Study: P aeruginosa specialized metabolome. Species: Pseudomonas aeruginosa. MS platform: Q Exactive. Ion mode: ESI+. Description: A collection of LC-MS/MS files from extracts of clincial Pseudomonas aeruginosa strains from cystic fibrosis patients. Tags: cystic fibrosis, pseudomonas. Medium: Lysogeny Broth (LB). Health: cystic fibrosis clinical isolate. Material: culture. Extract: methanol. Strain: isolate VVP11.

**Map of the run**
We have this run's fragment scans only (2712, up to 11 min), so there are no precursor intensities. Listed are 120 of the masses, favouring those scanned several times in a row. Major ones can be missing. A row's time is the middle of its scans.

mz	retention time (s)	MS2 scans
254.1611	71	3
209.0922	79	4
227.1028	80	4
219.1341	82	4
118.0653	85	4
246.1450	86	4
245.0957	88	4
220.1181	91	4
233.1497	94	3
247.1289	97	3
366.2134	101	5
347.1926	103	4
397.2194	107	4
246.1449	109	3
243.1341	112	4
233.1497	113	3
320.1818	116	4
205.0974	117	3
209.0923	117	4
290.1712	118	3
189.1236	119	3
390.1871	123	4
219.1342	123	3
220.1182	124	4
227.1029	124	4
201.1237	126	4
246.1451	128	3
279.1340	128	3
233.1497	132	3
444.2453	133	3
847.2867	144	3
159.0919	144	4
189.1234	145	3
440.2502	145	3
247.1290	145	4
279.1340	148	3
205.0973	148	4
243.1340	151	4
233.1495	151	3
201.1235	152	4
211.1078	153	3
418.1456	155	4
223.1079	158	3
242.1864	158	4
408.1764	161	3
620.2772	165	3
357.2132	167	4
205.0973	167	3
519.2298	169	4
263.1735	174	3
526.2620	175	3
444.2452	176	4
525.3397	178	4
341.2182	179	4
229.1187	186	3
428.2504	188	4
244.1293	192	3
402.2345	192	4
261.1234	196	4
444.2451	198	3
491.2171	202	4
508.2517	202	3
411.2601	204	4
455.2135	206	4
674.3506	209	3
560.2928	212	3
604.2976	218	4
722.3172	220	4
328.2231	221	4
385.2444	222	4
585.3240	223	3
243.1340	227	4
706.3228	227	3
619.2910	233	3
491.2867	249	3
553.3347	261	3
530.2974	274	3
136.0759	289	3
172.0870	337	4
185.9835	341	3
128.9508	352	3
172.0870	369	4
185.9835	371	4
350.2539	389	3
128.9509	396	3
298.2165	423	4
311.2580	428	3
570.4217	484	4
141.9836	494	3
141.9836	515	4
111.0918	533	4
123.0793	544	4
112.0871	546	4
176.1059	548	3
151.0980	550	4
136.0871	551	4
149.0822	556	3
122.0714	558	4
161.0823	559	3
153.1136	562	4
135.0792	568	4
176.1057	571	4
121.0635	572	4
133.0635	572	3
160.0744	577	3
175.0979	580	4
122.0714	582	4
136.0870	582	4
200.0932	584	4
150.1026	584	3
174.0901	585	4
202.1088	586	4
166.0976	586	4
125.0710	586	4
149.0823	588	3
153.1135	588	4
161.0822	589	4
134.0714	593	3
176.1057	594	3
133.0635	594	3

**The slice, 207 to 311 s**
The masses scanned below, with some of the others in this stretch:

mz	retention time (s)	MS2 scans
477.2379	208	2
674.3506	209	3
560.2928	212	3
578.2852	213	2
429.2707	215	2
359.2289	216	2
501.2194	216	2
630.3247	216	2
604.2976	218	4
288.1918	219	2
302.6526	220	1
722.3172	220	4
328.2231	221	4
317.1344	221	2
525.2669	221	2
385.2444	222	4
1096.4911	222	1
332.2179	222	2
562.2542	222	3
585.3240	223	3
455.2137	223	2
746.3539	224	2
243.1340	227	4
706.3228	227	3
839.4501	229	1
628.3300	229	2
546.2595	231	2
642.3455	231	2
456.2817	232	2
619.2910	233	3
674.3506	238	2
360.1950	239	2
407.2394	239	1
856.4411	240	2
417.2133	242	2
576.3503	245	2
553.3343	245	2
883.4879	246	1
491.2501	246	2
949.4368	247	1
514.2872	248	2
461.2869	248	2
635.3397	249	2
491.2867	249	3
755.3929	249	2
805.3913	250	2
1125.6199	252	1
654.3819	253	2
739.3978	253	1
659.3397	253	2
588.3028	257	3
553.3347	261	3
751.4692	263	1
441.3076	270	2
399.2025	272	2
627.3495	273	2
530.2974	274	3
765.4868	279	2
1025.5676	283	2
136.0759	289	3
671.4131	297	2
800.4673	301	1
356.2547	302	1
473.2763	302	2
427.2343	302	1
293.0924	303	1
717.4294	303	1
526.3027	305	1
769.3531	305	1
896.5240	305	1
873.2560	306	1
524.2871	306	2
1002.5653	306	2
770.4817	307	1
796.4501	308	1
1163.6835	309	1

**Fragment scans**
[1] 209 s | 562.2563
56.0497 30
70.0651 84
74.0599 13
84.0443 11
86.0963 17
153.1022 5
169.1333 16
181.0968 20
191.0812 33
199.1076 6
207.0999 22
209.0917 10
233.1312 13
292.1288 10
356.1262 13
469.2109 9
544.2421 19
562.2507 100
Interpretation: C23H40N5O9S+; most likely C23H39N5O9S as [M+H]+. No structure assigned. (p = 0.86). Class: Polypeptides. A better scan would help confirm this.
Peak assignments:
m/z 562.2507 C23H40N5O9S+ (precursor)
m/z 544.2421 C23H38N5O8S+
m/z 469.2109 C21H33N4O6S+
m/z 356.1262 C15H22N3O5S+
m/z 292.1288 C14H18N3O4+
m/z 233.1312 C10H21N2O2S+
m/z 209.0917 C10H13N2O3+
m/z 207.0999 C10H13N3O2+•
m/z 199.1076 C9H15N2O3+
m/z 191.0812 C10H11N2O2+
m/z 181.0968 C9H13N2O2+
m/z 169.1333 C9H17N2O+
m/z 153.1022 C8H13N2O+
m/z 86.0963 C5H12N+
m/z 84.0443 C4H6NO+
m/z 74.0599 C3H8NO+
m/z 70.0651 C4H8N+
m/z 56.0497 C3H6N+

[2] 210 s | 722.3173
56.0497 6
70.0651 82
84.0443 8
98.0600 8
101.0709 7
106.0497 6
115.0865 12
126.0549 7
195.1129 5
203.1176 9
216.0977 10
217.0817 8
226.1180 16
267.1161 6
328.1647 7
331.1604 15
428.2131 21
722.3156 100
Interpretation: C32H48N7O10S+; most likely C32H47N7O10S as [M+H]+. No structure assigned. (p = 0.88).
Chance of each structure for C32H47N7O10S [M+H]+:
CS(=O)CCC(N)C(=O)NC(Cc1ccccc1)C(=O)N1CCCC1C(=O)N1CCCC1C(=O)NC(CCC(N)=O)C(=O)NC(CO)C(=O)O (in silico): 19%
not listed: 81%
Peak assignments:
m/z 722.3156 C32H48N7O10S+ (precursor)
m/z 428.2131 C18H30N5O7+
m/z 226.1180 C10H16N3O3+
m/z 217.0817 C8H13N2O5+
m/z 216.0977 C8H14N3O4+
m/z 203.1176 C12H15N2O+
m/z 195.1129 C10H15N2O2+
m/z 126.0549 C6H8NO2+
m/z 115.0865 C5H11N2O+
m/z 106.0497 C3H8NO3+
m/z 101.0709 C4H9N2O+
m/z 98.0600 C5H8NO+
m/z 84.0443 C4H6NO+
m/z 70.0651 C4H8N+
m/z 56.0497 C3H6N+

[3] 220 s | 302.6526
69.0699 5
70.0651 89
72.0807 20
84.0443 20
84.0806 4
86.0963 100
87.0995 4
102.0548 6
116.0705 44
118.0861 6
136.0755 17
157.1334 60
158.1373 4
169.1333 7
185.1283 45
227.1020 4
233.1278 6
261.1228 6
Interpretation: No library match. No formula scored well. Low-mass fragments fit 102.0548 C4H8NO2+, 86.0963 C5H12N+, 84.0443 C4H6NO+, 72.0807 C4H10N+, 70.0651 C4H8N+, 69.0699 C5H9+.

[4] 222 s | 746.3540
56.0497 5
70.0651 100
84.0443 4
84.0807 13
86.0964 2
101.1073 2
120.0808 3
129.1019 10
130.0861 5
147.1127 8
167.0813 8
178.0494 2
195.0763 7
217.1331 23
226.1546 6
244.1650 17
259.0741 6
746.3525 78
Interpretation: Tentative composition C35H52N7O9S+. (p = 0.76).
Peak assignments:
m/z 746.3525 C35H52N7O9S+ (precursor)
m/z 259.0741 C10H15N2O4S+
m/z 244.1650 C11H22N3O3+
m/z 226.1546 C11H20N3O2+
m/z 217.1331 C13H17N2O+
m/z 195.0763 C9H11N2O3+
m/z 167.0813 C8H11N2O2+
m/z 147.1127 C6H15N2O2+
m/z 130.0861 C6H12NO2+
m/z 129.1019 C6H13N2O+
m/z 84.0807 C5H10N+
m/z 84.0443 C4H6NO+
m/z 70.0651 C4H8N+
m/z 56.0497 C3H6N+

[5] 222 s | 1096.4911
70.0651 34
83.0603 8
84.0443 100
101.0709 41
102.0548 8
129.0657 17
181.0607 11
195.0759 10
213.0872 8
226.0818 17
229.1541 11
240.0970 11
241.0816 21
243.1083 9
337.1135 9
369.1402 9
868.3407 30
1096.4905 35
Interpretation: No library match. No formula scored well. Low-mass fragments fit 129.0657 C5H9N2O2+, 102.0548 C4H8NO2+, 101.0709 C4H9N2O+, 84.0443 C4H6NO+, 83.0603 C4H7N2+, 70.0651 C4H8N+.

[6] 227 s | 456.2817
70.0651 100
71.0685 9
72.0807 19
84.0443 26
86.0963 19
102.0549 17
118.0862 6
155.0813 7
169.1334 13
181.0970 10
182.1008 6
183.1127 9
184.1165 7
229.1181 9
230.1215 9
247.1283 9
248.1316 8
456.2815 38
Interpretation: C21H38N5O6+; most likely C21H37N5O6 as [M+H]+. No structure assigned. A better scan would help confirm this. (p = 0.83).
Peak assignments:
m/z 456.2815 C21H38N5O6+ (precursor)
m/z 247.1283 C10H19N2O5+
m/z 229.1181 C10H17N2O4+
m/z 183.1127 C9H15N2O2+
m/z 181.0970 C9H13N2O2+
m/z 169.1334 C9H17N2O+
m/z 155.0813 C7H11N2O2+
m/z 118.0862 C5H12NO2+
m/z 102.0549 C4H8NO2+
m/z 86.0963 C5H12N+
m/z 84.0443 C4H6NO+
m/z 72.0807 C4H10N+
m/z 70.0651 C4H8N+

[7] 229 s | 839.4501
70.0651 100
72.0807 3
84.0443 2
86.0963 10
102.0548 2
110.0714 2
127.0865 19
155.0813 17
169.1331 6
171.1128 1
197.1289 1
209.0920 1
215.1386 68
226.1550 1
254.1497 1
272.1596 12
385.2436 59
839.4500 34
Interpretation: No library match. No formula scored well. Low-mass fragments fit 169.1331 C9H17N2O+, 155.0813 C7H11N2O2+, 127.0865 C6H11N2O+, 86.0963 C5H12N+, 70.0651 C4H8N+.

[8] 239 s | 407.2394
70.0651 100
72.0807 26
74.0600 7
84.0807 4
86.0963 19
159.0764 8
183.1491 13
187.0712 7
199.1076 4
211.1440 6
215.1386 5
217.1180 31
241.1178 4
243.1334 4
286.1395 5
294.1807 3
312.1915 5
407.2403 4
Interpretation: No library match. Formula candidates: C18H35N2O8+ 0.27. Low-mass fragments fit 159.0764 C6H11N2O3+, 86.0963 C5H12N+, 74.0600 C3H8NO+, 72.0807 C4H10N+, 70.0651 C4H8N+.

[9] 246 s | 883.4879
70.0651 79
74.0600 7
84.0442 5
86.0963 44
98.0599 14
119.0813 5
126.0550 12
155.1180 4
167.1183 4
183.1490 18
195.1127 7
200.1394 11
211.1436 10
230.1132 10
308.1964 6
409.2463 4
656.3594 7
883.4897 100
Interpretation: Tentative composition C39H67N10O13+. (p = 0.72).
Peak assignments:
m/z 883.4897 C39H67N10O13+ (precursor)
m/z 409.2463 C21H29N8O+
m/z 308.1964 C16H26N3O3+
m/z 230.1132 C9H16N3O4+
m/z 211.1436 C11H19N2O2+
m/z 200.1394 C9H18N3O2+
m/z 195.1127 C10H15N2O2+
m/z 183.1490 C10H19N2O+
m/z 167.1183 C9H15N2O+
m/z 155.1180 C8H15N2O+
m/z 126.0550 C6H8NO2+
m/z 119.0813 C4H11N2O2+
m/z 98.0599 C5H8NO+
m/z 86.0963 C5H12N+
m/z 84.0442 C4H6NO+
m/z 74.0600 C3H8NO+
m/z 70.0651 C4H8N+

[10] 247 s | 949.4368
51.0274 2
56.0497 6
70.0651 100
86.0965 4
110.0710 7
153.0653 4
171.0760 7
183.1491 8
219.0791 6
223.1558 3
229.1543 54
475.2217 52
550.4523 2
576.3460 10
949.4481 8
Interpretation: C40H69N8O14S2+; most likely C20H34N4O7S as [2M+H]+. No structure assigned. This ion alone may not settle the call. (p = 0.89).
Peak assignments:
m/z 229.1543 C11H21N2O3+
m/z 219.0791 C8H15N2O3S+
m/z 183.1491 C10H19N2O+
m/z 171.0760 C7H11N2O3+
m/z 110.0710 C5H8N3+
m/z 86.0965 C5H12N+
m/z 70.0651 C4H8N+
m/z 56.0497 C3H6N+

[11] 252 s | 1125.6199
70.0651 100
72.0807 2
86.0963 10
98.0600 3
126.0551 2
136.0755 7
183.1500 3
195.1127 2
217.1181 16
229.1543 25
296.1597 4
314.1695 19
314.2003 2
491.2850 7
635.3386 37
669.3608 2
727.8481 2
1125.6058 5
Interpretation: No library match. No formula scored well. Low-mass fragments fit 136.0755 C8H10NO+, 86.0963 C5H12N+, 70.0651 C4H8N+.

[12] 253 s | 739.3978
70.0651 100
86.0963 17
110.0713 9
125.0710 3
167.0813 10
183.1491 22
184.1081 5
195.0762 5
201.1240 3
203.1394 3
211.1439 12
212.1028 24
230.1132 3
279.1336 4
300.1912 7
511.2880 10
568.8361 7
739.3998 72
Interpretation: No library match. Formula candidates: C32H59N4O15+ 0.13. Low-mass fragments fit 167.0813 C8H11N2O2+, 110.0713 C5H8N3+, 86.0963 C5H12N+, 70.0651 C4H8N+.

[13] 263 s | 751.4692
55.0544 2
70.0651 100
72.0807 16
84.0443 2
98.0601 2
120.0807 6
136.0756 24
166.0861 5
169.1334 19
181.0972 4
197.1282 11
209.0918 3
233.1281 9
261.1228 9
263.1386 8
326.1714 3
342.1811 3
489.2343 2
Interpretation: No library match. Formula candidates: C47H63N2O6+ 0.10. Low-mass fragments fit 169.1334 C9H17N2O+, 136.0756 C8H10NO+, 120.0807 C8H10N+, 72.0807 C4H10N+, 70.0651 C4H8N+.

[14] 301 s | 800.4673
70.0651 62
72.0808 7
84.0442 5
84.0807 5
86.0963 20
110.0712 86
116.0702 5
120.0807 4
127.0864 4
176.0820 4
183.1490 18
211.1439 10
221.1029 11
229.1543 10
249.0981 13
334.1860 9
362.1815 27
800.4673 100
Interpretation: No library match. No formula scored well. Low-mass fragments fit 127.0864 C6H11N2O+, 116.0702 C5H10NO2+, 110.0712 C5H8N3+, 86.0963 C5H12N+, 84.0807 C5H10N+, 84.0442 C4H6NO+, 72.0808 C4H10N+, 70.0651 C4H8N+.

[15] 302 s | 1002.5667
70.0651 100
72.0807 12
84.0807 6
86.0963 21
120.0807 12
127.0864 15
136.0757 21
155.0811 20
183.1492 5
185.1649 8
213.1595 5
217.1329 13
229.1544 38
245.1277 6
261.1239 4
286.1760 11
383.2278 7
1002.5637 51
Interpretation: Tentative composition C52H76N9O11+. (p = 0.78).
Peak assignments:
m/z 1002.5637 C52H76N9O11+ (precursor)
m/z 286.1760 C13H24N3O4+
m/z 261.1239 C14H17N2O3+
m/z 245.1277 C14H17N2O2+
m/z 229.1544 C11H21N2O3+
m/z 217.1329 C13H17N2O+
m/z 213.1595 C11H21N2O2+
m/z 185.1649 C10H21N2O+
m/z 183.1492 C10H19N2O+
m/z 155.0811 C7H11N2O2+
m/z 136.0757 C8H10NO+
m/z 127.0864 C6H11N2O+
m/z 120.0807 C8H10N+
m/z 86.0963 C5H12N+
m/z 84.0807 C5H10N+
m/z 72.0807 C4H10N+
m/z 70.0651 C4H8N+

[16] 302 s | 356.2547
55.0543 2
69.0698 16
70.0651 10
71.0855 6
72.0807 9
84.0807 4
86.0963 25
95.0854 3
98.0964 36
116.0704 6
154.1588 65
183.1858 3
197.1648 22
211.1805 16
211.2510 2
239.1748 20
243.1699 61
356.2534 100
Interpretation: C18H34N3O4+; most likely C18H33N3O4 as [M+H]+. No structure assigned. (p = 0.80).
Peak assignments:
m/z 356.2534 C18H34N3O4+ (precursor)
m/z 243.1699 C12H23N2O3+
m/z 239.1748 C13H23N2O2+
m/z 211.1805 C12H23N2O+
m/z 197.1648 C11H21N2O+
m/z 183.1858 C11H23N2+
m/z 154.1588 C10H20N+
m/z 116.0704 C5H10NO2+
m/z 98.0964 C6H12N+
m/z 86.0963 C5H12N+
m/z 84.0807 C5H10N+
m/z 72.0807 C4H10N+
m/z 71.0855 C5H11+
m/z 70.0651 C4H8N+
m/z 69.0698 C5H9+

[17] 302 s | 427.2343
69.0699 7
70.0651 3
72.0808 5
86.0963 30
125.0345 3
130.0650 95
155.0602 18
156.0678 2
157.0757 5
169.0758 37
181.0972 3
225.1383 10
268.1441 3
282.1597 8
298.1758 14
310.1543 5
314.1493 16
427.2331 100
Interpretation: Tentative composition C23H31N4O4+. (p = 0.51).
Peak assignments:
m/z 427.2331 C23H31N4O4+ (precursor)
m/z 314.1493 C17H20N3O3+
m/z 310.1543 C18H20N3O2+
m/z 298.1758 C14H24N3O4+
m/z 282.1597 C17H20N3O+
m/z 225.1383 C15H17N2+
m/z 169.0758 C11H9N2+
m/z 157.0757 C10H9N2+
m/z 155.0602 C10H7N2+
m/z 130.0650 C9H8N+
m/z 86.0963 C5H12N+
m/z 72.0808 C4H10N+
m/z 69.0699 C5H9+

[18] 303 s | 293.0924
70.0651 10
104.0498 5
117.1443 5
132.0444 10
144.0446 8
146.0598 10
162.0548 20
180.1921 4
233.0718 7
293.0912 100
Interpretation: C17H13N2O3+; most likely C17H12N2O3 as [M+H]+. No structure assigned. (p = 0.80).
Chance of each structure for C17H12N2O3 [M+H]+:
O=C1C2ON=C(c3ccccc3)C2C(=O)N1c1ccccc1: 8%
3-(1,2-benzoxazol-3-yl)-1-phenylpyrrolidine-2,5-dione, O=C1CC(c2noc3ccccc23)C(=O)N1c1ccccc1: 7%
O=C1CC2(O)c3ccccc3N3C(=O)c4ccccc4N1C32: 4%
O=C1C2C3ON(c4ccccc43)C2C(=O)N1c1ccccc1: 3%
not listed: 78%
Peak assignments:
m/z 293.0912 C17H13N2O3+ (precursor)
m/z 233.0718 C15H9N2O+
m/z 162.0548 C9H8NO2+
m/z 146.0598 C9H8NO+
m/z 144.0446 C9H6NO+
m/z 132.0444 C8H6NO+
m/z 104.0498 C7H6N+

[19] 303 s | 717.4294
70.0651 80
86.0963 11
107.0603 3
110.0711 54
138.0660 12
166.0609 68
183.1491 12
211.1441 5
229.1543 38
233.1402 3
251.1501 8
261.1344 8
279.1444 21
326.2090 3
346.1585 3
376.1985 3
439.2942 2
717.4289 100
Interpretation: C35H57N8O8+; most likely C35H56N8O8 as [M+H]+. No structure assigned. (p = 0.86).
Peak assignments:
m/z 717.4289 C35H57N8O8+ (precursor)
m/z 261.1344 C13H17N4O2+
m/z 251.1501 C12H19N4O2+
m/z 229.1543 C11H21N2O3+
m/z 211.1441 C11H19N2O2+
m/z 183.1491 C10H19N2O+
m/z 166.0609 C7H8N3O2+
m/z 138.0660 C6H8N3O+
m/z 110.0711 C5H8N3+
m/z 86.0963 C5H12N+
m/z 70.0651 C4H8N+

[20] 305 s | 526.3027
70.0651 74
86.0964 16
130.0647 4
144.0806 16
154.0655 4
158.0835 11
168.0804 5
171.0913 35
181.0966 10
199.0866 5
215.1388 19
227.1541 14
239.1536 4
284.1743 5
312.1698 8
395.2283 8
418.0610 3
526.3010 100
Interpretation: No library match. Formula candidates: C28H40N5O5+ 0.21. Low-mass fragments fit 171.0913 C11H11N2+, 144.0806 C10H10N+, 86.0964 C5H12N+, 70.0651 C4H8N+.

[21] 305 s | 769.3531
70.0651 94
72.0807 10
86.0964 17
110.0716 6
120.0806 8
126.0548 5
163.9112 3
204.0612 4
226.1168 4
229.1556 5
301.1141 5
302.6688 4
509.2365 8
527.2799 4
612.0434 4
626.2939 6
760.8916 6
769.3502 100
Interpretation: C39H50N6NaO9+; most likely C39H50N6O9 as [M+Na]+. No structure assigned. (p = 0.91). Class: Polypeptides. A better scan would help confirm this.
Peak assignments:
m/z 769.3502 C39H50N6NaO9+ (precursor)
m/z 626.2939 C33H41N5NaO6+
m/z 301.1141 C11H17N4O6+
m/z 229.1556 C14H22NaO+
m/z 204.0612 C6H10N3O5+
m/z 126.0548 C6H8NO2+
m/z 120.0806 C8H10N+
m/z 110.0716 C5H8N3+
m/z 86.0964 C5H12N+
m/z 72.0807 C4H10N+
m/z 70.0651 C4H8N+

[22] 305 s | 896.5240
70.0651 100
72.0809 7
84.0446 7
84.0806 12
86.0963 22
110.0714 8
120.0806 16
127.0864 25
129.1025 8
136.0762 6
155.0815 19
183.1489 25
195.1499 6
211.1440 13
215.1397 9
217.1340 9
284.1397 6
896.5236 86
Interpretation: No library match. No formula scored well. Low-mass fragments fit 155.0815 C7H11N2O2+, 129.1025 C6H13N2O+, 127.0864 C6H11N2O+, 120.0806 C8H10N+, 110.0714 C5H8N3+, 86.0963 C5H12N+, 84.0806 C5H10N+, 84.0446 C4H6NO+, 72.0809 C4H10N+, 70.0651 C4H8N+.

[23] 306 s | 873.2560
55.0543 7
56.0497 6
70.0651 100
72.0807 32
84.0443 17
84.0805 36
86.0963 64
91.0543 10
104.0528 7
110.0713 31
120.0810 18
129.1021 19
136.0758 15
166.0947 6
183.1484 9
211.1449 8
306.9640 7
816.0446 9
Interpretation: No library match. No formula scored well. Low-mass fragments fit 136.0758 C8H10NO+, 129.1021 C6H13N2O+, 120.0810 C8H10N+, 110.0713 C5H8N3+, 91.0543 C7H7+, 86.0963 C5H12N+, 84.0805 C5H10N+, 84.0443 C4H6NO+, 72.0807 C4H10N+, 70.0651 C4H8N+, 56.0497 C3H6N+, 55.0543 C4H7+.

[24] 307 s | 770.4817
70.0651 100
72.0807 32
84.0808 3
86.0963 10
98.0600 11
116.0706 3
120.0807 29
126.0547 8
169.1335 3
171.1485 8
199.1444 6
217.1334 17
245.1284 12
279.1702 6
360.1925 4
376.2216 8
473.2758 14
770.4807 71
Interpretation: C40H64N7O8+; most likely C40H63N7O8 as [M+H]+. No structure assigned. (p = 0.85). Class: Polypeptides.
Chance of each structure for C40H63N7O8 [M+H]+:
CC(C)CC(NC(=O)C(Cc1ccccc1)NC(=O)C1CCCN1C(=O)C1CCCN1C(=O)C(NC(=O)C(NC(=O)C(N)C(C)C)C(C)C)C(C)C)C(=O)O (in silico): 13%
CCC(C)C(NC(=O)C(Cc1ccccc1)NC(=O)C1CCCN1C(=O)C1CCCN1C(=O)C(NC(=O)C(NC(=O)C(N)C(C)C)C(C)C)C(C)C)C(=O)O (in silico): 3%
not listed: 84%
Peak assignments:
m/z 770.4807 C40H64N7O8+ (precursor)
m/z 473.2758 C25H37N4O5+
m/z 279.1702 C15H23N2O3+
m/z 245.1284 C14H17N2O2+
m/z 217.1334 C13H17N2O+
m/z 199.1444 C10H19N2O2+
m/z 171.1485 C9H19N2O+
m/z 126.0547 C6H8NO2+
m/z 120.0807 C8H10N+
m/z 98.0600 C5H8NO+
m/z 86.0963 C5H12N+
m/z 72.0807 C4H10N+
m/z 70.0651 C4H8N+

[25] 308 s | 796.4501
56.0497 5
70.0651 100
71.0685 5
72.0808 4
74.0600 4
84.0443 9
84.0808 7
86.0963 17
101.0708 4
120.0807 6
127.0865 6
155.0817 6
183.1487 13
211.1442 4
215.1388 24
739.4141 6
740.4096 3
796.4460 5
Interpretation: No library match. No formula scored well. Low-mass fragments fit 155.0817 C7H11N2O2+, 127.0865 C6H11N2O+, 120.0807 C8H10N+, 86.0963 C5H12N+, 84.0808 C5H10N+, 84.0443 C4H6NO+, 70.0651 C4H8N+.

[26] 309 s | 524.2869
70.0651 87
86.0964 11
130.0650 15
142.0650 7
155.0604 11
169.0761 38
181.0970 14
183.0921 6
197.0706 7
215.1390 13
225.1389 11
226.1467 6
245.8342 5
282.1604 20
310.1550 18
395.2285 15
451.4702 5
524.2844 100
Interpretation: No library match. Formula candidates: C28H38N5O5+ 0.13. Low-mass fragments fit 169.0761 C11H9N2+, 155.0604 C10H7N2+, 142.0650 C10H8N+, 130.0650 C9H8N+, 86.0964 C5H12N+, 70.0651 C4H8N+.

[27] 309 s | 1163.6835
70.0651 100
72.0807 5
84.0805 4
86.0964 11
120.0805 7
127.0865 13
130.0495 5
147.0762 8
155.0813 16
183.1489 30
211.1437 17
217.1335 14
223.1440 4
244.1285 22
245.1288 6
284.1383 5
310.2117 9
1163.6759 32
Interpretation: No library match. No formula scored well. Low-mass fragments fit 155.0813 C7H11N2O2+, 147.0762 C5H11N2O3+, 127.0865 C6H11N2O+, 120.0805 C8H10N+, 86.0964 C5H12N+, 70.0651 C4H8N+.

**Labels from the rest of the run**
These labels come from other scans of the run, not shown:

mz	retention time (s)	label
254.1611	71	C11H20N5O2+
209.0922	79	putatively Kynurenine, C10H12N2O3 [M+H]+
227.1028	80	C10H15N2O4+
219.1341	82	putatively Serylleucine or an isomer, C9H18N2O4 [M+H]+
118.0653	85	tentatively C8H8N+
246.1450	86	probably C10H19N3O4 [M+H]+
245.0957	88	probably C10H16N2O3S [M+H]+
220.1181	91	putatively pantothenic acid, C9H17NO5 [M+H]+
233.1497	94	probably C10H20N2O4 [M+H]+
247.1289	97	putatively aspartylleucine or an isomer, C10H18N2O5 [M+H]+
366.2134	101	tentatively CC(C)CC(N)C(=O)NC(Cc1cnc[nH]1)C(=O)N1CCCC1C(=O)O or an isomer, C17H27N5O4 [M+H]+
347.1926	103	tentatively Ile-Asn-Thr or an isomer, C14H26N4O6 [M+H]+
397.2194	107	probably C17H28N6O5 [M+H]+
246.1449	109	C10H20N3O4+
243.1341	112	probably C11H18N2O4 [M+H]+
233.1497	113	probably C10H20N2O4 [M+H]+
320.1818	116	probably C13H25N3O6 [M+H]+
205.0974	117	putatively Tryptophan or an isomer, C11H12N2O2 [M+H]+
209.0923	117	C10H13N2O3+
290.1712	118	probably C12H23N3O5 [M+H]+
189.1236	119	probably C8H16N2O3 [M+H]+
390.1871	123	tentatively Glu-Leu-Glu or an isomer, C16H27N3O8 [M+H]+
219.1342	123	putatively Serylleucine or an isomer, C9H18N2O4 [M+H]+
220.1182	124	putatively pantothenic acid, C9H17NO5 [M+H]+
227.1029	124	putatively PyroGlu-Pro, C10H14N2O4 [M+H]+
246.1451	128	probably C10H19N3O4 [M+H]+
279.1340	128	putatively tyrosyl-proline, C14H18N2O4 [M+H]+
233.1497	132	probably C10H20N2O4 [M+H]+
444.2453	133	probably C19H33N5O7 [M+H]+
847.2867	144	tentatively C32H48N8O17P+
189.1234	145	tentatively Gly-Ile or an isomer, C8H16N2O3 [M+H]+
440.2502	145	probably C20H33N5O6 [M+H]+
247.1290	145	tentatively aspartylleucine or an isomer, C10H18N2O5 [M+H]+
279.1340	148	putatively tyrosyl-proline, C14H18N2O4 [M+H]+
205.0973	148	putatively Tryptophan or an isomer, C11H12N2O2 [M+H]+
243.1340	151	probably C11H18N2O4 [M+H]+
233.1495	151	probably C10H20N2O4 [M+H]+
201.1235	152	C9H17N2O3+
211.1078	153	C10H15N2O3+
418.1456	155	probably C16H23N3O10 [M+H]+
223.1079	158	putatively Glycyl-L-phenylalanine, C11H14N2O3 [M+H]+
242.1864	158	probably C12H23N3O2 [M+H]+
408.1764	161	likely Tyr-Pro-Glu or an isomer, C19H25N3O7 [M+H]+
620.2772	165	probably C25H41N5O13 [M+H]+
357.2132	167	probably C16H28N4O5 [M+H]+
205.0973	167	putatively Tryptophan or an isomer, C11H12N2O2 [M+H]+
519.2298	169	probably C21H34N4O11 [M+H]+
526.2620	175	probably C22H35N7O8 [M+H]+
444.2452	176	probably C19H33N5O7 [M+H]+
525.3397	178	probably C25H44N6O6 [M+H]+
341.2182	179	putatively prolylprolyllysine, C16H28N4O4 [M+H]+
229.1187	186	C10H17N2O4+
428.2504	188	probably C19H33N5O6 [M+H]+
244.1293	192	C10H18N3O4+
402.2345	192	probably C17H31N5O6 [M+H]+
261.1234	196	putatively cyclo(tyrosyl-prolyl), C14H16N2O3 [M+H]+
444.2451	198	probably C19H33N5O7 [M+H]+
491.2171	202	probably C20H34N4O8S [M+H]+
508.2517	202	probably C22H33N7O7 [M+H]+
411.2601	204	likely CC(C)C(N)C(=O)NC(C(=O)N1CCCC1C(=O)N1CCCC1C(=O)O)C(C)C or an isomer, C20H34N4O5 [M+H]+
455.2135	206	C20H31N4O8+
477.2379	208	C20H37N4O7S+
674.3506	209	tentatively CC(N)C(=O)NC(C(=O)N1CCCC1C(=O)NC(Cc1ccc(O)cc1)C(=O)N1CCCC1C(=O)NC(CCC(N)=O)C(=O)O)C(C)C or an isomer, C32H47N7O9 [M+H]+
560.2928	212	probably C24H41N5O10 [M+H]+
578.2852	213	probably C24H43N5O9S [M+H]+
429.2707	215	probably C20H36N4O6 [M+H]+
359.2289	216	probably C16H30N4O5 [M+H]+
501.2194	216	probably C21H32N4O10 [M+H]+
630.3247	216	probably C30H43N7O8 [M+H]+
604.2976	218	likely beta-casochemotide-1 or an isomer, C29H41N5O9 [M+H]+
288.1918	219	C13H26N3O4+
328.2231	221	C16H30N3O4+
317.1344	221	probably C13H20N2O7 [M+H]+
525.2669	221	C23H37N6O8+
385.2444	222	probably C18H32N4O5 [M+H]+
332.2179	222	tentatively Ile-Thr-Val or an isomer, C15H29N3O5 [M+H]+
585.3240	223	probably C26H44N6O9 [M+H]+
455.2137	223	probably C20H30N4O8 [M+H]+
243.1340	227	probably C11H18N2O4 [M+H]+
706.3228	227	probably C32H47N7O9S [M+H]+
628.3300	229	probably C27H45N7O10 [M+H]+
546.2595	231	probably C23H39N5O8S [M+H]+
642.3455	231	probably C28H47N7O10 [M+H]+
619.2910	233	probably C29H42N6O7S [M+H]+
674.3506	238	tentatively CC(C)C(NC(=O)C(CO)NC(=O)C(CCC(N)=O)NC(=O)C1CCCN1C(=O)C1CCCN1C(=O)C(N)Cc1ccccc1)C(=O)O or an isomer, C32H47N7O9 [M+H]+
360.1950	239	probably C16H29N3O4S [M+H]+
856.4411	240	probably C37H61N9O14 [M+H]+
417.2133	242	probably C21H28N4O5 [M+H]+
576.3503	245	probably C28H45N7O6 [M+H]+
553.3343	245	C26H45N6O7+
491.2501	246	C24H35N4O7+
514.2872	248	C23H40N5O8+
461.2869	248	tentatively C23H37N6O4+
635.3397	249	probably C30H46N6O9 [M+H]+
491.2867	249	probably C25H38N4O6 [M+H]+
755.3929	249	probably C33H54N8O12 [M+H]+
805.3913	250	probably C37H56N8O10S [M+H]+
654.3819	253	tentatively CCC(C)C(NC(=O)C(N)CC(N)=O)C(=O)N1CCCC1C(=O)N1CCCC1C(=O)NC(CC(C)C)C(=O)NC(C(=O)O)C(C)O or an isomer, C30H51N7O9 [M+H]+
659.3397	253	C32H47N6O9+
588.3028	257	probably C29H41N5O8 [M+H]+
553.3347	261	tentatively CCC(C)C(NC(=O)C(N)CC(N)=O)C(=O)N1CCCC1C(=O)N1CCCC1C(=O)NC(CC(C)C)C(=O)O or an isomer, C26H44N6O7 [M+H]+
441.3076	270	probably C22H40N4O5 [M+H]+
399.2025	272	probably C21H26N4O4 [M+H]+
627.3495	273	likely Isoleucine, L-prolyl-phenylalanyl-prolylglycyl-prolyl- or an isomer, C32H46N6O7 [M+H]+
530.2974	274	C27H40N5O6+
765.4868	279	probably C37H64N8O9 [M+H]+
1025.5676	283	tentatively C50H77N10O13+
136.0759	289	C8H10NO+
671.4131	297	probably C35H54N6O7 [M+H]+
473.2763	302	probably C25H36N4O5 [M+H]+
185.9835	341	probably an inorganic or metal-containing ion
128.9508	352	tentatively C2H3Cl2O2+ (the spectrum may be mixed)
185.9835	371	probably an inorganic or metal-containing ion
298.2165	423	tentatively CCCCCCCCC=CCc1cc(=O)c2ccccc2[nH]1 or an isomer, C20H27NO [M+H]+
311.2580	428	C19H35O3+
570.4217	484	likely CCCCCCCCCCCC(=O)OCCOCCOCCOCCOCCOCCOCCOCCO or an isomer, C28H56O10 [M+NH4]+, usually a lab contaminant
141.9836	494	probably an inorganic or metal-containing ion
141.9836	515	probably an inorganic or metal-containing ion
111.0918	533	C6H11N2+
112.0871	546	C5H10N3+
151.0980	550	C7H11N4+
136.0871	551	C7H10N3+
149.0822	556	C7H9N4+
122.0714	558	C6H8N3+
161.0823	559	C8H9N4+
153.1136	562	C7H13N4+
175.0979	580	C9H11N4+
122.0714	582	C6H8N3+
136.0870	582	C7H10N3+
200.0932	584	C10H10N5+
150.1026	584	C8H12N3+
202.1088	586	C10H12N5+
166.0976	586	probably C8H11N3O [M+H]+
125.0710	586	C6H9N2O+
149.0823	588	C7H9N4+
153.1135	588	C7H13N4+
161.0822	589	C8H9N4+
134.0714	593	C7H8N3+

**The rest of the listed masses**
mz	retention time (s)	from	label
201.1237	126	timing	probably [M+H-H2O]+ of the molecule that gives 219.1342 (putatively Serylleucine or an isomer)
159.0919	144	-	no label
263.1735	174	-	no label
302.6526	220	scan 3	no label
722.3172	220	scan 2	probably C32H47N7O10S [M+H]+
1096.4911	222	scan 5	no label
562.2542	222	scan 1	probably C23H39N5O9S [M+H]+
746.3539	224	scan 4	tentatively C35H52N7O9S+
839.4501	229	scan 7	no label
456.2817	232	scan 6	probably C21H37N5O6 [M+H]+
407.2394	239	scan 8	no label
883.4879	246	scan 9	tentatively C39H67N10O13+
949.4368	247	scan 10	probably C20H34N4O7S [2M+H]+
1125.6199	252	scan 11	no label
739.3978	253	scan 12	no label
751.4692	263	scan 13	no label
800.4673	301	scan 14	no label
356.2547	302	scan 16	probably C18H33N3O4 [M+H]+
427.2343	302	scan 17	tentatively C23H31N4O4+
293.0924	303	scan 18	probably C17H12N2O3 [M+H]+
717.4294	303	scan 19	probably C35H56N8O8 [M+H]+
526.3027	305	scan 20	no label
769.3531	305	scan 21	probably C39H50N6O9 [M+Na]+
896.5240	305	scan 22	no label
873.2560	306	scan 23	no label
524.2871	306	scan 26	no label
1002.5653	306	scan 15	tentatively C52H76N9O11+
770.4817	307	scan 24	probably C40H63N7O8 [M+H]+
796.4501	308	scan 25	no label
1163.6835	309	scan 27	no label
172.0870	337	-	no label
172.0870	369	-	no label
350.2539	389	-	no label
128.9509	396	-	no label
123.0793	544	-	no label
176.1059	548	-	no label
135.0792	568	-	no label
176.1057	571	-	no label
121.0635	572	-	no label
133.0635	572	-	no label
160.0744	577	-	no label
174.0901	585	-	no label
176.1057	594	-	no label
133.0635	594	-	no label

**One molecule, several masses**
- At 123 s, 2 masses probably come from one molecule, putatively Serylleucine or an isomer (C9H18N2O4): 219.1342 [M+H]+ and 201.1237 [M+H-H2O]+.